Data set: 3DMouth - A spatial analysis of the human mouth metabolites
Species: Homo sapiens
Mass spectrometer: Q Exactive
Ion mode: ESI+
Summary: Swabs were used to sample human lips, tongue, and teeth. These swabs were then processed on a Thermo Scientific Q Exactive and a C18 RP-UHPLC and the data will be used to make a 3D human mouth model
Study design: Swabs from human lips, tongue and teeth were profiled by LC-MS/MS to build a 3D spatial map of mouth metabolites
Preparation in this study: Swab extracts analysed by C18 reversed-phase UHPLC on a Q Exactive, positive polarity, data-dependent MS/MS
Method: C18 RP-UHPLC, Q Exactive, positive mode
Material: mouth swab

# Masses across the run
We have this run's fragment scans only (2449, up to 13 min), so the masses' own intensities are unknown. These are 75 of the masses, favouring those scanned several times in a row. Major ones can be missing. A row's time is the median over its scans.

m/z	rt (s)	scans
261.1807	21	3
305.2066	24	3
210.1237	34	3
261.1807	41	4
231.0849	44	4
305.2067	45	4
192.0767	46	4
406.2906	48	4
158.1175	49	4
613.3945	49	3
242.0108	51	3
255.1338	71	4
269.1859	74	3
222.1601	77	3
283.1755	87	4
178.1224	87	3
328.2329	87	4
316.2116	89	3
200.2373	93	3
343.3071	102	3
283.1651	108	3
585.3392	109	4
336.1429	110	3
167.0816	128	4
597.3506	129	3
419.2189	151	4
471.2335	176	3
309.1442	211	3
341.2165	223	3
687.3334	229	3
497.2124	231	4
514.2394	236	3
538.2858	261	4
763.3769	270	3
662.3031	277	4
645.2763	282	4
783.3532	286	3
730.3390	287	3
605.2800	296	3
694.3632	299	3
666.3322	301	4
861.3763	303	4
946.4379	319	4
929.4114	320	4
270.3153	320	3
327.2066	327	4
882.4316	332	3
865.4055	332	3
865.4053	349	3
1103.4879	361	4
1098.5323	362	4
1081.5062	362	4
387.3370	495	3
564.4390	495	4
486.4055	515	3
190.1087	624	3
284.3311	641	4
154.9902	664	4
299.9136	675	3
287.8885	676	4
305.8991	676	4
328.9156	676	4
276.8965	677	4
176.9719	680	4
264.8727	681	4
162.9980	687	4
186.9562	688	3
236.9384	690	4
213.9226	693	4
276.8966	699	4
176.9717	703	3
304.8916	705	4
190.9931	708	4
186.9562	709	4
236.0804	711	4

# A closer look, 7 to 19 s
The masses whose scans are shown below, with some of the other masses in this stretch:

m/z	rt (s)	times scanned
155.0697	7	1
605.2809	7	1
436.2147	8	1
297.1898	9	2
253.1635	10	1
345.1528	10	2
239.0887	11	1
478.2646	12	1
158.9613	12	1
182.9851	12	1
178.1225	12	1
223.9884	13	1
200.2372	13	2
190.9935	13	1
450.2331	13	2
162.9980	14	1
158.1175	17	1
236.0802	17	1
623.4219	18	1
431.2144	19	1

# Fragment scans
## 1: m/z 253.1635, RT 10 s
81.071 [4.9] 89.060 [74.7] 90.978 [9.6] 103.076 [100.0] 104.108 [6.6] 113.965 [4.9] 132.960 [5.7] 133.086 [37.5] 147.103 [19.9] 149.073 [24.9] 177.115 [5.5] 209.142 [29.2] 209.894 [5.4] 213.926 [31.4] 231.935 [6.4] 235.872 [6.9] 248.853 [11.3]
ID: Tentatively 2,5,8,11,14-Pentaoxahexadecan-16-ol, COCCOCCOCCOCCOCCO or a related isomer (C11H24O6, [M+H]+). Confidence 0.64.
Peaks:
  177.115 = C8H17O4+ (loss of C3H8O2)
  147.103 = C7H15O3+
  133.086 = C6H13O3+
  103.076 = C5H11O2+
  89.060 = C4H9O2+
  81.071 = C6H9+
Candidates for C11H24O6 [M+H]+, with the chance of each:
  38% 2,5,8,11,14-Pentaoxahexadecan-16-ol, COCCOCCOCCOCCOCCO
  62% none of these

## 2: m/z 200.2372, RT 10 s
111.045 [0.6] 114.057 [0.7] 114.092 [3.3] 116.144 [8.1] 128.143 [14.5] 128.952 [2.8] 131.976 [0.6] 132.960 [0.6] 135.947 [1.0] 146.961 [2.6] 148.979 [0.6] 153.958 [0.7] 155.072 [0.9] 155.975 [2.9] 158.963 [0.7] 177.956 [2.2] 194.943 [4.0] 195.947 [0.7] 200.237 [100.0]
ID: Best ion formula, uncertain: C13H30N+. This scan alone may not settle the call. Confidence 0.83.
Peaks:
  200.237 = C13H30N+ (precursor)
  128.143 = C8H18N+ (loss of C5H12)
  116.144 = C7H18N+ (loss of C6H12)

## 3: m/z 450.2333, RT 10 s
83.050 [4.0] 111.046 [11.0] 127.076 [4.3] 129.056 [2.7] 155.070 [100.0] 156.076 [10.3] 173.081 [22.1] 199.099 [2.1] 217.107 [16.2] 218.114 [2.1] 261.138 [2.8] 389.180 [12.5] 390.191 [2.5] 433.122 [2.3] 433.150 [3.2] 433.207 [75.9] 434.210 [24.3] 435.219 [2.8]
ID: [M+NH4]+ of C20H32O10, probably 1,4,7,14,17,20-hexaoxacyclohexacosane-8,13,21,26-tetrone, O=C1CCCCC(=O)OCCOCCOC(=O)CCCCC(=O)OCCOCCO1. Confidence 0.74. Likely class: Carboxylic acids and derivatives.
Peaks:
  433.207 = C20H33O10+ (loss of NH3)
  389.180 = C18H29O9+ (loss of C2H7NO)
  217.107 = C10H17O5+
  127.076 = C7H11O2+
  111.046 = C6H7O2+
  83.050 = C5H7O+
Candidates for C20H32O10 [M+NH4]+, with the chance of each:
  74% 1,4,7,14,17,20-hexaoxacyclohexacosane-8,13,21,26-tetrone, O=C1CCCCC(=O)OCCOCCOC(=O)CCCCC(=O)OCCOCCO1
  26% none of these

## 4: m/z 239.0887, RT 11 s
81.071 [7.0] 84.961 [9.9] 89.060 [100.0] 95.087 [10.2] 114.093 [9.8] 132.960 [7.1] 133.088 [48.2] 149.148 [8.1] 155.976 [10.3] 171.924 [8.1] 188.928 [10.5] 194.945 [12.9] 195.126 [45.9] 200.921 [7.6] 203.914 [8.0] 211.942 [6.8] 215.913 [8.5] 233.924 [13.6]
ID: Fragments with one fitting formula: 95.087 C7H11+, 89.060 C4H9O2+, 81.071 C6H9+. Possible markers: 89.060 (polyethylene glycol unit).

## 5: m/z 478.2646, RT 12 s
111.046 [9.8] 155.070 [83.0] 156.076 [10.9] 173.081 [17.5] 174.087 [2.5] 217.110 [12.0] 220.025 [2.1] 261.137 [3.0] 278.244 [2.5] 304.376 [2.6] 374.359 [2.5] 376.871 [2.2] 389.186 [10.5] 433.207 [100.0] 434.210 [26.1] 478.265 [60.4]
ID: Mass differences fit C2H7N to 433.207. Fragments with one fitting formula: 111.046 C6H7O2+.

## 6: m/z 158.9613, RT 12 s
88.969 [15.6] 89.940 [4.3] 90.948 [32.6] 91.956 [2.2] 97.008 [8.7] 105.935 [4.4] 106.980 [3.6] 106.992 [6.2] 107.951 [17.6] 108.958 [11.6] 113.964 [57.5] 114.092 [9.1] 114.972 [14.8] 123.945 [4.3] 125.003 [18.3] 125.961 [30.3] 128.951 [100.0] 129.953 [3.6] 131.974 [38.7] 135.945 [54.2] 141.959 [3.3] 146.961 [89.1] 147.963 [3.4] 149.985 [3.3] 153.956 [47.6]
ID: Reads as salt cluster ion. Confidence 0.80.

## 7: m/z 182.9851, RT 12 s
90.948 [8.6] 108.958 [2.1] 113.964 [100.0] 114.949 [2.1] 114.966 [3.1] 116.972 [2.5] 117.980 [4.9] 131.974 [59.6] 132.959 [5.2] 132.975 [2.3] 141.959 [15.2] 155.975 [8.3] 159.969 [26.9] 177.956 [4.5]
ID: Reads as inorganic or metal-containing ion. Confidence 0.80.

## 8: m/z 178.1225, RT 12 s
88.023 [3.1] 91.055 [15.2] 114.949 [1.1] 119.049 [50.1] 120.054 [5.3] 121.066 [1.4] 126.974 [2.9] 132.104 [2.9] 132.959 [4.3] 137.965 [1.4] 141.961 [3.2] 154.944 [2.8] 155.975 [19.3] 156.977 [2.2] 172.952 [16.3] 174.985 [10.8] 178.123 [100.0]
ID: Composition C11H16NO+; not identified further. This scan alone may not settle the call. Confidence 0.98.
Peaks:
  178.123 = C11H16NO+ (precursor)
  119.049 = C8H7O+ (loss of C3H9N)
  91.055 = C7H7+ (loss of C4H9NO)

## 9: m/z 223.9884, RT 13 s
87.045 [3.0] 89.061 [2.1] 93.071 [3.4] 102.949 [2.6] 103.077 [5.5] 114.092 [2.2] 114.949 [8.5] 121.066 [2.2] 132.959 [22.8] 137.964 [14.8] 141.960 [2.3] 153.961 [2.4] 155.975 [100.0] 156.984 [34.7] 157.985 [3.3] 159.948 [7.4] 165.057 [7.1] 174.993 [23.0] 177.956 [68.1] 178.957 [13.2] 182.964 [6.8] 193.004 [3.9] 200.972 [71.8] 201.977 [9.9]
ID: Reads as inorganic or metal-containing ion. Confidence 0.80.

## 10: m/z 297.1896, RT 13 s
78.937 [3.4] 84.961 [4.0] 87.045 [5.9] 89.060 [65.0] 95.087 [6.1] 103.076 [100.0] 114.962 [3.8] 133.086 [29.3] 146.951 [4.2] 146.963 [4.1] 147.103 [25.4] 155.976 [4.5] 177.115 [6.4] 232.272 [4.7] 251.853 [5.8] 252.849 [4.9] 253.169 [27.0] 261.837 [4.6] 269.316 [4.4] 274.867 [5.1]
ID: Best ion formula, uncertain: C13H29O7+. This scan alone may not settle the call. Confidence 0.61.
Peaks:
  177.115 = C8H17O4+
  147.103 = C7H15O3+
  133.086 = C6H13O3+
  103.076 = C5H11O2+
  95.087 = C7H11+
  89.060 = C4H9O2+
  87.045 = C4H7O2+
Candidates for C13H28O7 [M+H]+, with the chance of each:
  30% hexaethylene glycol monomethyl ether, COCCOCCOCCOCCOCCOCCO
  70% none of these

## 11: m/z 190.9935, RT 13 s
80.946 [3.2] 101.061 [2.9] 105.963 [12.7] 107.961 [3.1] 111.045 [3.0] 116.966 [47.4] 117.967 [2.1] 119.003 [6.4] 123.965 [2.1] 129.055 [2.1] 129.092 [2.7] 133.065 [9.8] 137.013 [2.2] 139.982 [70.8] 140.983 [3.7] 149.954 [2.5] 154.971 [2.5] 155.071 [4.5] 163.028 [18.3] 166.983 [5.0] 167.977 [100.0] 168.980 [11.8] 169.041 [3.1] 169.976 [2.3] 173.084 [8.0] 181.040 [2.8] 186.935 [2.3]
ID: Reads as inorganic or metal-containing ion. Confidence 0.80.

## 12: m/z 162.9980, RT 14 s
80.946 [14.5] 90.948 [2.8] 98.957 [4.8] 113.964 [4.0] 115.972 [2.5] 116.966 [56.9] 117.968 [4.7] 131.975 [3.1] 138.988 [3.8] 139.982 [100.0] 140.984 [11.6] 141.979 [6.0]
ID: Reads as inorganic or metal-containing ion. Confidence 0.80.

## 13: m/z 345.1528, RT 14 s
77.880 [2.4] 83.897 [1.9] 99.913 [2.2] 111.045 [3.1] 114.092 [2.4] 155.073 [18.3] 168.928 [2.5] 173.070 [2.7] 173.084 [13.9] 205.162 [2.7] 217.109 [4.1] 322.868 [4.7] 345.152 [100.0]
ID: Composition C14H26NaO8+; not identified further. Another ion of the same compound would help confirm this.

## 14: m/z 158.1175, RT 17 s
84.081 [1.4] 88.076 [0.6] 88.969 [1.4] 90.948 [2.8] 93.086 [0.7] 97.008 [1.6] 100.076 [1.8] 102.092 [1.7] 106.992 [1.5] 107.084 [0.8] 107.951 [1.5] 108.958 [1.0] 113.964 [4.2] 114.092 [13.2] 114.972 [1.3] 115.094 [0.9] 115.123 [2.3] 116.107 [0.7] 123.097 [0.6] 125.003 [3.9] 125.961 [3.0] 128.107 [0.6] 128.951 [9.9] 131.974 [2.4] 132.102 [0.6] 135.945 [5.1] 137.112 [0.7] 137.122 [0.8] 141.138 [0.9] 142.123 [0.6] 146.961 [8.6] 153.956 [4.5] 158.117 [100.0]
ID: Composition C8H16NO2+; not identified further. This scan alone may not settle the call.

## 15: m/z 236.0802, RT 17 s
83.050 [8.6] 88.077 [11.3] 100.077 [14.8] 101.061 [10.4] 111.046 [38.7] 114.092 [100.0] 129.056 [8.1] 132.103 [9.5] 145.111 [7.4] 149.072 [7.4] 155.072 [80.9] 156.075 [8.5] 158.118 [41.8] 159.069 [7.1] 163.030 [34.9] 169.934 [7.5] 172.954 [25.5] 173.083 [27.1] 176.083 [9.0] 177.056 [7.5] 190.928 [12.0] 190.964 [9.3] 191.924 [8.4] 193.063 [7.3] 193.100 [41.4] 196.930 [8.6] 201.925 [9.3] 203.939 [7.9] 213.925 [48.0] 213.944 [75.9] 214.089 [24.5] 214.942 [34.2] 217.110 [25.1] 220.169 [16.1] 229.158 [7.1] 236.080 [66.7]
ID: Fragments with one fitting formula: 111.046 C6H7O2+, 88.077 C4H10NO+.

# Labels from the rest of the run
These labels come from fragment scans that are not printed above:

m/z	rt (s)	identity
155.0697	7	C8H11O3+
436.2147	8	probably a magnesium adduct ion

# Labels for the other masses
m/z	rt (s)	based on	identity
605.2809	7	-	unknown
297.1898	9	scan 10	tentatively C13H29O7+
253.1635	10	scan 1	tentatively 2,5,8,11,14-Pentaoxahexadecan-16-ol or an isomer, C11H24O6 [M+H]+, usually a lab contaminant
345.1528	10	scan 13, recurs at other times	probably C14H26NaO8+ (perhaps background, or a peak's tail)
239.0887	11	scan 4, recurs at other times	unknown (perhaps background, or a peak's tail)
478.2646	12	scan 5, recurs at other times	unknown (perhaps background, or a peak's tail)
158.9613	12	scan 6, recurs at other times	probably a salt cluster ion (perhaps background, or a peak's tail)
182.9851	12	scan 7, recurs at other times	probably an inorganic or metal-containing ion (perhaps background, or a peak's tail)
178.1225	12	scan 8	probably C11H16NO+
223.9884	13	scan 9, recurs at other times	probably an inorganic or metal-containing ion (perhaps background, or a peak's tail)
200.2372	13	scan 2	tentatively C13H30N+
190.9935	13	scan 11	probably an inorganic or metal-containing ion
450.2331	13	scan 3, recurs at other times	likely 1,4,7,14,17,20-hexaoxacyclohexacosane-8,13,21,26-tetrone, C20H32O10 [M+NH4]+, usually a lab contaminant (perhaps background, or a peak's tail)
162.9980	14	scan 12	probably an inorganic or metal-containing ion
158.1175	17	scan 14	probably C8H16NO2+
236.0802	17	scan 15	unknown
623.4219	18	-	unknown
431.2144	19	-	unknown